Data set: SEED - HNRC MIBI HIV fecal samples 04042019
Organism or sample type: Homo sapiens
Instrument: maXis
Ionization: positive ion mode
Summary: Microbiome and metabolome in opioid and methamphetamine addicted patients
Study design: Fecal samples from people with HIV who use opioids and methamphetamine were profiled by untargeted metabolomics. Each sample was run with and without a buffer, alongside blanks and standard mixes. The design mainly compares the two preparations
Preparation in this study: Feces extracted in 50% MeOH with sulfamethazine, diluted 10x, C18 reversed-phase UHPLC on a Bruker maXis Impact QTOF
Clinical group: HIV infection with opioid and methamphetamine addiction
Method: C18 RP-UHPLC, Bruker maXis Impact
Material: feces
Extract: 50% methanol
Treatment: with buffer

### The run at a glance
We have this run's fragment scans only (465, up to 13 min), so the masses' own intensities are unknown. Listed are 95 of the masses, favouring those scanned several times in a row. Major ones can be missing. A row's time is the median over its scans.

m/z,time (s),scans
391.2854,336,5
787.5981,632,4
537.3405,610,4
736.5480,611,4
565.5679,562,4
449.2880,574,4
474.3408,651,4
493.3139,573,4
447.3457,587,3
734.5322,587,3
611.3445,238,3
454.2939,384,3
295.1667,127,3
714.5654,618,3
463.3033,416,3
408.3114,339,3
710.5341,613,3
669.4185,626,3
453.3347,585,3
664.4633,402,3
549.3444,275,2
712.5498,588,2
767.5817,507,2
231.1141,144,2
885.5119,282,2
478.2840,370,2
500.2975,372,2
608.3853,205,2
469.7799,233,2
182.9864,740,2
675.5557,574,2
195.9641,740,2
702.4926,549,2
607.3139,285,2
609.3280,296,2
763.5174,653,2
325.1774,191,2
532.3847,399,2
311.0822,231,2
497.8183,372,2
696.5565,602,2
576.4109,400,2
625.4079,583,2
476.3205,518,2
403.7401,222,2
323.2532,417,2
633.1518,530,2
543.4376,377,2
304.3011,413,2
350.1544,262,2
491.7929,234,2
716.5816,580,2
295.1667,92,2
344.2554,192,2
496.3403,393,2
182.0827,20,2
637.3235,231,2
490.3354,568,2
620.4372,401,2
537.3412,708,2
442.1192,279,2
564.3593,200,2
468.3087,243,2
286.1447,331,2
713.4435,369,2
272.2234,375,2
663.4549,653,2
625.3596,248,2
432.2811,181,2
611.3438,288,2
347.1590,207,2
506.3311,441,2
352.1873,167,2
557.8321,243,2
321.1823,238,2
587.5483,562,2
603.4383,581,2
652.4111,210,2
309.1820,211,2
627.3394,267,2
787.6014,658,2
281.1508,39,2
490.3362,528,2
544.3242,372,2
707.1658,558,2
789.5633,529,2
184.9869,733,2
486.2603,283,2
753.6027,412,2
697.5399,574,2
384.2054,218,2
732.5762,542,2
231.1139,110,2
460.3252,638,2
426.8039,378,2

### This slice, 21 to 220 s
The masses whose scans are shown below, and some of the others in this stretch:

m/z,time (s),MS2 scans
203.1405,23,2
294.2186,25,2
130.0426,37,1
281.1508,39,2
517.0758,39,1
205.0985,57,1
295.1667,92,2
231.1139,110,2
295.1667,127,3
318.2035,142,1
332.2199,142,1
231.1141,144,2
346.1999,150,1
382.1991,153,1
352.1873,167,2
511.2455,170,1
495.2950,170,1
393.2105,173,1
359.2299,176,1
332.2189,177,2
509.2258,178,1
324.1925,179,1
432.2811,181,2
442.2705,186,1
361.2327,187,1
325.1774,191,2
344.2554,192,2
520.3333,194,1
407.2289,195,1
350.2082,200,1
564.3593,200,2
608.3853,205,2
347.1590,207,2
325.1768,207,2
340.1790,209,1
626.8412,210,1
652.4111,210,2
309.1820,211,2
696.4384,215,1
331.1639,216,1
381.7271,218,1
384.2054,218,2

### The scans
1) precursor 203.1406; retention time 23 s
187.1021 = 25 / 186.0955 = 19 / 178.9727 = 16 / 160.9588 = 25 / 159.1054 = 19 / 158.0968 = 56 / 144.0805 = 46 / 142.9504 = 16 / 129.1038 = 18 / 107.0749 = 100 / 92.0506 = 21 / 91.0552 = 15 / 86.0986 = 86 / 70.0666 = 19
Ion formula probably C9H19N2O3+. This scan alone may not settle the call. (p = 0.88).
Peak formulas, by exact mass:
129.1038 C6H13N2O+ (loss of C3H6O2)
92.0506 C6H6N+
91.0552 C7H7+
86.0986 C5H12N+
70.0666 C4H8N+

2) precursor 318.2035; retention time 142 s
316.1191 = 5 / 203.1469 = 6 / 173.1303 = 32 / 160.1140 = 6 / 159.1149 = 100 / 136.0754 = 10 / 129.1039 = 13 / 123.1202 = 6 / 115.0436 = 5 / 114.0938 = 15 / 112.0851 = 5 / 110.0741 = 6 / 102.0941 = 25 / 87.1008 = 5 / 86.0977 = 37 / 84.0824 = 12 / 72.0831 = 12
Ion C14H28N3O5+, likely [M+H]+ of C14H27N3O5; structure open. (p = 0.97).
Peak formulas, by exact mass:
173.1303 C8H17N2O2+
160.1140 C11H14N+
159.1149 C7H15N2O2+
136.0754 C8H10NO+
129.1039 C6H13N2O+
86.0977 C5H12N+
84.0824 C5H10N+
Possible structures for C14H27N3O5 [M+H]+ (probability):
Ser-Val-Leu, CC(C)CC(NC(=O)C(NC(=O)C(N)CO)C(C)C)C(=O)O 14%
Ser-Val-Ile, CCC(C)C(NC(=O)C(NC(=O)C(N)CO)C(C)C)C(=O)O 7%
something else 79%

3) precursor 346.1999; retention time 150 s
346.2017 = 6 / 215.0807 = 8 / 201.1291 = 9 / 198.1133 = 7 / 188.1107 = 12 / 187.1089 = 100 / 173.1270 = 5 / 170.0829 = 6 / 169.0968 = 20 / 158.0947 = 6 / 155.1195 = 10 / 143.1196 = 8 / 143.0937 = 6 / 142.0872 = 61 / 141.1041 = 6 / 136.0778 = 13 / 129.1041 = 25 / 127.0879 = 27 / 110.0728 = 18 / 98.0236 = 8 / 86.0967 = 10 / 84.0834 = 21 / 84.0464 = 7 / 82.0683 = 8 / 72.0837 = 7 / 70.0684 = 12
Ion C15H28N3O6+, likely [M+H]+ of C15H27N3O6; structure open. (p = 0.94).
Peak formulas, by exact mass:
346.2017 precursor
201.1291 C14H17O+
198.1133 C10H16NO3+
187.1089 C8H15N2O3+
170.0829 C8H12NO3+
169.0968 C8H13N2O2+
155.1195 C8H15N2O+
143.1196 C7H15N2O+
142.0872 C7H12NO2+
141.1041 C7H13N2O+
136.0778 C8H10NO+
129.1041 C6H13N2O+
127.0879 C6H11N2O+
110.0728 C5H8N3+
98.0236 C4H4NO2+
86.0967 C5H12N+
84.0464 C4H6NO+
Possible structures for C15H27N3O6 [M+H]+ (probability):
Asp-Val-Leu, CC(C)CC(NC(=O)C(NC(=O)C(N)CC(=O)O)C(C)C)C(=O)O 17%
Asp-Val-Ile, CCC(C)C(NC(=O)C(NC(=O)C(N)CC(=O)O)C(C)C)C(=O)O 8%
something else 75%

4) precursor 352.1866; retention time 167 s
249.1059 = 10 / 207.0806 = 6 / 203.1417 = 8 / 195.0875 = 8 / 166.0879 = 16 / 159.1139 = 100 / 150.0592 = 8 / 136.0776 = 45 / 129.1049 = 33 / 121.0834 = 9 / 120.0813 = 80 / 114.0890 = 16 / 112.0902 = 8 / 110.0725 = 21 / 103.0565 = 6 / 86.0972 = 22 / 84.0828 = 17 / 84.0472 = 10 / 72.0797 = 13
Tentatively Val-Ser-Phe, CC(C)C(N)C(=O)NC(CO)C(=O)NC(Cc1ccccc1)C(=O)O or a related isomer (C17H25N3O5, [M+H]+). (p = 0.52).
Peak formulas, by exact mass:
249.1059 C16H13N2O+
207.0806 C15H11O+
203.1417 C9H19N2O3+
166.0879 C9H12NO2+
159.1139 C7H15N2O2+
136.0776 C8H10NO+
120.0813 C8H10N+
110.0725 C5H8N3+
103.0565 C8H7+
86.0972 C5H12N+
84.0828 C5H10N+
72.0797 C4H10N+

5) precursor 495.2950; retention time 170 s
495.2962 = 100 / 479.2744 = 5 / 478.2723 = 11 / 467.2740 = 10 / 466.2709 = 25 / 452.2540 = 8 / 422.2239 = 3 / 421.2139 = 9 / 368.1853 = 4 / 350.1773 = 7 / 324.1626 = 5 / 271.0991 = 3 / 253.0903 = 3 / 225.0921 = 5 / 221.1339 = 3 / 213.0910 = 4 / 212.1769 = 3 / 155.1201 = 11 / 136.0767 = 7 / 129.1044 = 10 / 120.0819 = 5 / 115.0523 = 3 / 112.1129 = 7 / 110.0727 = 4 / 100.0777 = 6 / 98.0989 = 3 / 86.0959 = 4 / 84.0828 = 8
Ion C28H39N4O4+, likely [M+H]+ of C28H38N4O4; structure open. (p = 0.91).
Peak formulas, by exact mass:
495.2962 precursor
478.2723 C28H36N3O4+ (loss of NH3)
466.2709 C27H36N3O4+ (loss of CH3N)
452.2540 C26H34N3O4+ (loss of C2H5N)
421.2139 C25H29N2O4+ (loss of C3H10N2)
368.1853 C22H26NO4+
350.1773 C22H24NO3+
324.1626 C20H22NO3+
225.0921 C15H13O2+
221.1339 C17H17+
212.1769 C11H22N3O+
155.1201 C8H15N2O+
136.0767 C8H10NO+
129.1044 C6H13N2O+
120.0819 C8H10N+
115.0523 C4H7N2O2+
112.1129 C7H14N+
110.0727 C5H8N3+
100.0777 C5H10NO+
86.0959 C5H12N+
84.0828 C5H10N+
Possible structures for C28H38N4O4 [M+H]+ (probability):
O=C1CC2NCCCNCCCCN(CCCN1)C(=O)CCc1ccc(O)c(c1)Oc1ccc2cc1 (in silico) 14%
O=C1CC2NCCCNCCCCN(CCCN1)C(=O)C(Cc1ccc(O)cc1)c1cc2ccc1O (in silico) 3%
something else 83%

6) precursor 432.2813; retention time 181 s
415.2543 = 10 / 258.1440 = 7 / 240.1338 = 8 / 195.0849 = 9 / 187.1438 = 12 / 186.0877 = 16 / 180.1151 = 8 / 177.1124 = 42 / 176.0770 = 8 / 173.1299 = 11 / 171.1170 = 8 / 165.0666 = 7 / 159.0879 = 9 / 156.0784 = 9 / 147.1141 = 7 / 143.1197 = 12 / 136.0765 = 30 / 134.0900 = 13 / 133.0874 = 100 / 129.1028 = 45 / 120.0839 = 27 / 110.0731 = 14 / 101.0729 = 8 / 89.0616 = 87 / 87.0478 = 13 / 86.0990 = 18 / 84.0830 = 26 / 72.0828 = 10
Ion formula C18H42NO10+; adduct and structure open. This scan alone may not settle the call. (p = 0.95).
Peak formulas, by exact mass:
415.2543 C18H39O10+ (loss of NH3)
177.1124 C8H17O4+
171.1170 C13H15+
133.0874 C6H13O3+
89.0616 C4H9O2+

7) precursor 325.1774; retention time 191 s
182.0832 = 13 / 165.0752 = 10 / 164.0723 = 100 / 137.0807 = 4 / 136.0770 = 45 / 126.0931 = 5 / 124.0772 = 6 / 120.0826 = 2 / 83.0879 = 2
Ion formula probably C16H25N2O5+. This spectrum alone may not be enough to confirm it. (p = 0.71).
Peak formulas, by exact mass:
182.0832 C9H12NO3+
164.0723 C9H10NO2+
136.0770 C8H10NO+
126.0931 C7H12NO+
124.0772 C7H10NO+

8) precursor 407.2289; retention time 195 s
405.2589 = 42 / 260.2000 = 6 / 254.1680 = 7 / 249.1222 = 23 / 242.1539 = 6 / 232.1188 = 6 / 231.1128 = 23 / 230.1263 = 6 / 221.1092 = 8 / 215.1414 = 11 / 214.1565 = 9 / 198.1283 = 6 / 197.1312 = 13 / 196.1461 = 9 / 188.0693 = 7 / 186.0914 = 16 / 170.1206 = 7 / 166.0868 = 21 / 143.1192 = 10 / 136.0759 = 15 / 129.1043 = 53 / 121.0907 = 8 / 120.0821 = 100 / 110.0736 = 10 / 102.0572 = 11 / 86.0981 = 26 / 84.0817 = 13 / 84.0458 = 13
Ion formula C20H31N4O5+; adduct and structure open. This ion alone may not settle the call. (p = 0.91).
Peak formulas, by exact mass:
260.2000 C12H26N3O3+
254.1680 C16H20N3+
249.1222 C8H17N4O5+
221.1092 C15H13N2+
215.1414 C10H19N2O3+
214.1565 C10H20N3O2+
198.1283 C14H16N+
197.1312 C10H17N2O2+
196.1461 C10H18N3O+
166.0868 C9H12NO2+
143.1192 C7H15N2O+
136.0759 C8H10NO+
129.1043 C6H13N2O+
120.0821 C8H10N+
102.0572 C4H8NO2+
86.0981 C5H12N+
84.0817 C5H10N+
84.0458 C4H6NO+

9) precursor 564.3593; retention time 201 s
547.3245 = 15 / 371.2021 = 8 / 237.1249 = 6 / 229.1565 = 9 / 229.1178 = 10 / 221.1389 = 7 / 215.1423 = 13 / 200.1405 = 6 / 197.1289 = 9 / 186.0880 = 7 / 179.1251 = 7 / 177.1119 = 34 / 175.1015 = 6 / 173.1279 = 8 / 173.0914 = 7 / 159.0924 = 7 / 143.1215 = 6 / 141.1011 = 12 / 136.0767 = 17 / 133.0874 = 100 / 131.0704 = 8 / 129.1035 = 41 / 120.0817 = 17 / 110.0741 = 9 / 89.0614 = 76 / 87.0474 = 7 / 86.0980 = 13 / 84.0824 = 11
Likely dodecaethylene glycol, OCCOCCOCCOCCOCCOCCOCCOCCOCCOCCOCCOCCO (C24H50O13, [M+NH4]+). (p = 0.81). Likely class: Organooxygen compounds.
Peak formulas, by exact mass:
221.1389 C10H21O5+ (piece *CCOCCOCCOCCOCCO)
177.1119 C8H17O4+ (piece *CCOCCOCCOCCO)
133.0874 C6H13O3+ (piece *CCOCCOCCO)
131.0704 C6H11O3+
89.0614 C4H9O2+ (piece *CCOCCO)
Possible structures for C24H50O13 [M+NH4]+ (probability):
dodecaethylene glycol, OCCOCCOCCOCCOCCOCCOCCOCCOCCOCCOCCOCCO 81%
something else 19%

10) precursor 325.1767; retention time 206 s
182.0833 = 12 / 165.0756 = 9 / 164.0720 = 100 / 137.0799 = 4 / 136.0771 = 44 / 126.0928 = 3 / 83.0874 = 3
Ion formula probably C16H25N2O5+. This ion alone may not settle the call. (p = 0.76).
Peak formulas, by exact mass:
182.0833 C9H12NO3+
164.0720 C9H10NO2+
136.0771 C8H10NO+

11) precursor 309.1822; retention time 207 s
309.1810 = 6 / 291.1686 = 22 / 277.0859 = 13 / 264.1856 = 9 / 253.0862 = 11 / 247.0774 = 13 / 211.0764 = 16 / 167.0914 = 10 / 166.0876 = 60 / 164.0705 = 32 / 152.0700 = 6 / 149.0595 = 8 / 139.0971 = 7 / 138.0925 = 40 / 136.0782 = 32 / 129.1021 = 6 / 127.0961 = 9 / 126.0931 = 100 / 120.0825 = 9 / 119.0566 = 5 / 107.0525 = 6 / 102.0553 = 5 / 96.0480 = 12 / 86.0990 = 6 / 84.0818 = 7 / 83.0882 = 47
Small ions: 120.0825 C8H10N+, 102.0553 C4H8NO2+, 84.0818 C5H10N+.

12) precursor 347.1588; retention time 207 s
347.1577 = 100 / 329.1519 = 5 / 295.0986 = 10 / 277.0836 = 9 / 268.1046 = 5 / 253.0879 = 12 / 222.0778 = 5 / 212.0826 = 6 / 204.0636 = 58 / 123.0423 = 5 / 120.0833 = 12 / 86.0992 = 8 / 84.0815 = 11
Small ions: 84.0815 C5H10N+. Tentative formulas, best first: C16H24N2NaO5+, score 0.13.

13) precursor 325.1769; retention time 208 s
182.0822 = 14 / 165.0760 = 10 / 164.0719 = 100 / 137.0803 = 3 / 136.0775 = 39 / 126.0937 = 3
Ion formula probably C16H25N2O5+. This ion alone may not settle the call. (p = 0.56).
Peak formulas, by exact mass:
182.0822 C9H12NO3+
164.0719 C9H10NO2+
136.0775 C8H10NO+

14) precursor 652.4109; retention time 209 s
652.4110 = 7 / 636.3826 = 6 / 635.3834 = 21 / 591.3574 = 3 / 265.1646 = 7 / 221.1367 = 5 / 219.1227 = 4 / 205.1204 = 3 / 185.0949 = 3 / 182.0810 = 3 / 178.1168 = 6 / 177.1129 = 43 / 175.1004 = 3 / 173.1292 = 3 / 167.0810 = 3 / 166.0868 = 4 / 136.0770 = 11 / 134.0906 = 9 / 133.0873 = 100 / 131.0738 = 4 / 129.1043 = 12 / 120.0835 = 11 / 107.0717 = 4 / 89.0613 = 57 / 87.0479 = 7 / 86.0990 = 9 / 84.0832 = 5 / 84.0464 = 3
Ion formula C28H62NO15+; adduct and structure open. (p = 1.00).
Peak formulas, by exact mass:
652.4110 precursor
636.3826 C27H58NO15+ (loss of CH4)
635.3834 C28H59O15+ (loss of NH3)
265.1646 C12H25O6+
177.1129 C8H17O4+
133.0873 C6H13O3+
107.0717 C4H11O3+
89.0613 C4H9O2+

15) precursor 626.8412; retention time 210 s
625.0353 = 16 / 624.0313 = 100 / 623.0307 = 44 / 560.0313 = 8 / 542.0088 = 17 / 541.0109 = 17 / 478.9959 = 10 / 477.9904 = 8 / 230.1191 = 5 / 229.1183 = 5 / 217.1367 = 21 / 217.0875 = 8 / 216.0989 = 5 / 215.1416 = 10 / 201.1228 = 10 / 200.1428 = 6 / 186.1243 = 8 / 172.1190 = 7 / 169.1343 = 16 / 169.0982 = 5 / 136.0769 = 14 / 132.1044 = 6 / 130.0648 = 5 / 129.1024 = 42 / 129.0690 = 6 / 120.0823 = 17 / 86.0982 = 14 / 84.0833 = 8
Small ions: 132.1044 C6H14NO2+, 120.0823 C8H10N+, 86.0982 C5H12N+.

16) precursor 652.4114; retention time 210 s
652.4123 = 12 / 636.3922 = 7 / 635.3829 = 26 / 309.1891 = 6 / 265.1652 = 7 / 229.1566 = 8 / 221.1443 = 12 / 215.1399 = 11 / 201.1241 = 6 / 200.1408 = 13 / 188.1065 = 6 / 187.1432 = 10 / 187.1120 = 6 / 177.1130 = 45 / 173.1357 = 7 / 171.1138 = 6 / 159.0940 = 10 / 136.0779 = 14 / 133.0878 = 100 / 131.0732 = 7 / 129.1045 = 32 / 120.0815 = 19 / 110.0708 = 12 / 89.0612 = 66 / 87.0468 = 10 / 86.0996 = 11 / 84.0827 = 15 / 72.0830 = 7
Likely HO-PEG14-OH, OCCOCCOCCOCCOCCOCCOCCOCCOCCOCCOCCOCCOCCOCCO (C28H58O15, [M+NH4]+). (p = 0.81). Likely class: Organooxygen compounds.
Peak formulas, by exact mass:
652.4123 precursor
309.1891 C21H25O2+
265.1652 C12H25O6+ (piece *CCOCCOCCOCCOCCOCCO)
187.1120 C13H15O+
177.1130 C8H17O4+ (piece *CCOCCOCCOCCO)
133.0878 C6H13O3+ (piece *CCOCCOCCO)
89.0612 C4H9O2+ (piece *CCOCCO)
Possible structures for C28H58O15 [M+NH4]+ (probability):
HO-PEG14-OH, OCCOCCOCCOCCOCCOCCOCCOCCOCCOCCOCCOCCOCCOCCO 81%
something else 19%

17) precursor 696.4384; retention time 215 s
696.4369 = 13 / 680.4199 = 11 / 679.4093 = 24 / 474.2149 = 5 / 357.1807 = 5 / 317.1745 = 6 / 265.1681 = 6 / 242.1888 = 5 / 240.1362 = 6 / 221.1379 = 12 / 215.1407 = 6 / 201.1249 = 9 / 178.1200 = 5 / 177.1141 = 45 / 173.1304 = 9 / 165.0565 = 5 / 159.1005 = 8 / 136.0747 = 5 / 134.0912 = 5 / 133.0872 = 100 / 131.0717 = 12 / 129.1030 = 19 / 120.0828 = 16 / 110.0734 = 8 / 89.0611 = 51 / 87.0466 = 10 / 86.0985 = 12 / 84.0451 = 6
Likely HO-PEG15-OH, OCCOCCOCCOCCOCCOCCOCCOCCOCCOCCOCCOCCOCCOCCOCCO (C30H62O16, [M+NH4]+). (p = 0.85). Likely class: Organooxygen compounds.
Peak formulas, by exact mass:
696.4369 precursor
317.1745 C19H25O4+
265.1681 C12H25O6+ (piece *CCOCCOCCOCCOCCOCCO)
221.1379 C10H21O5+ (piece *CCOCCOCCOCCOCCO)
177.1141 C8H17O4+ (piece *CCOCCOCCOCCO)
165.0565 C9H9O3+
133.0872 C6H13O3+ (piece *CCOCCOCCO)
131.0717 C6H11O3+
89.0611 C4H9O2+ (piece *CCOCCO)
Possible structures for C30H62O16 [M+NH4]+ (probability):
HO-PEG15-OH, OCCOCCOCCOCCOCCOCCOCCOCCOCCOCCOCCOCCOCCOCCOCCO 85%
something else 15%

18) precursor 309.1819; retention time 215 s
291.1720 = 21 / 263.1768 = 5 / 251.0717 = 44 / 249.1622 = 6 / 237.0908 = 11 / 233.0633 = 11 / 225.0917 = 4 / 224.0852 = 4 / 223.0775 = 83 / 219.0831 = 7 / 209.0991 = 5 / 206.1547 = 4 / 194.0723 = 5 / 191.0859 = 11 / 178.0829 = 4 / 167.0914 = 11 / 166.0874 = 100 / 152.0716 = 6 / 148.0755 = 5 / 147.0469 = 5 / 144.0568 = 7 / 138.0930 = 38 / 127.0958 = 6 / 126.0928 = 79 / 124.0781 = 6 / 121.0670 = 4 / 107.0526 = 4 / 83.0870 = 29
Losses from the precursor: H2O to 291.1720. Small ions: 124.0781 C7H10NO+, 83.0870 C6H11+.

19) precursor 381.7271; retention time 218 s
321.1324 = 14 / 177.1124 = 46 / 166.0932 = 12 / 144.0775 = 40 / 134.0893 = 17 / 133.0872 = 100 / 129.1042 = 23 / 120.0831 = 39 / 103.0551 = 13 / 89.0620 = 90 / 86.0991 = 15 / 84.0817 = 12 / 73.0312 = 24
Small ions: 103.0551 C8H7+, 84.0817 C5H10N+.

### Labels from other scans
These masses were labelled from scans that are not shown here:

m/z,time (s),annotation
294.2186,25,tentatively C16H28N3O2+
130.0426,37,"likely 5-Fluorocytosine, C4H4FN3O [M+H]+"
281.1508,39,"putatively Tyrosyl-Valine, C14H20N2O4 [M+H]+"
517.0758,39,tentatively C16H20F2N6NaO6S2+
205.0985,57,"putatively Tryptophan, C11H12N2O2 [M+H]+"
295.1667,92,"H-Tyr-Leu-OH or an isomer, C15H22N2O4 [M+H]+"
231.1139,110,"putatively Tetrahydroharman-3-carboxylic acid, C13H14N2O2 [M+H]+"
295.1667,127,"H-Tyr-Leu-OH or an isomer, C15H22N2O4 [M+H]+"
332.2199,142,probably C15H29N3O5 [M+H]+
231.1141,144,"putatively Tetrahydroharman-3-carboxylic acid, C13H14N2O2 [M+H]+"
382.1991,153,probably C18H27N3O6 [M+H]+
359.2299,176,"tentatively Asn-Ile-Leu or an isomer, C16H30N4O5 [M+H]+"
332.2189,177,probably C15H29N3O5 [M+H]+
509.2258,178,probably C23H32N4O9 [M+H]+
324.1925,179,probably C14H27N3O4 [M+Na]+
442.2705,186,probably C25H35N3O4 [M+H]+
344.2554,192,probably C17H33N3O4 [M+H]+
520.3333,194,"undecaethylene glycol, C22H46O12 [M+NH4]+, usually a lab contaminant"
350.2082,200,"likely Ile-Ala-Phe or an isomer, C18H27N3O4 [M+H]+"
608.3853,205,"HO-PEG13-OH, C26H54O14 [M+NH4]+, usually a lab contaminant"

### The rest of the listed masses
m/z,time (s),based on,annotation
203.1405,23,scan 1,tentatively C9H19N2O3+
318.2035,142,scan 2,probably C14H27N3O5 [M+H]+
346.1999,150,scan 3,probably C15H27N3O6 [M+H]+
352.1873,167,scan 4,"tentatively Val-Ser-Phe or an isomer, C17H25N3O5 [M+H]+"
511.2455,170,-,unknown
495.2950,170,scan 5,probably C28H38N4O4 [M+H]+
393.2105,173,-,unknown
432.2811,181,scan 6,probably C18H42NO10+
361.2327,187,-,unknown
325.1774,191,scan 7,tentatively C16H25N2O5+
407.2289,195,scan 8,probably C20H31N4O5+
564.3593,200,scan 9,"likely dodecaethylene glycol, C24H50O13 [M+NH4]+, usually a lab contaminant"
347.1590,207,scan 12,unknown
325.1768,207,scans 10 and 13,tentatively C16H25N2O5+
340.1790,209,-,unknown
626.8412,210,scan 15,unknown
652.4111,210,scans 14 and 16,"likely HO-PEG14-OH, C28H58O15 [M+NH4]+, usually a lab contaminant"
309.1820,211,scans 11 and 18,unknown
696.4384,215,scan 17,"likely HO-PEG15-OH, C30H62O16 [M+NH4]+, usually a lab contaminant"
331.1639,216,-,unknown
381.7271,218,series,"probably an ethoxylated polymer, in a series with steps of C2H4O"
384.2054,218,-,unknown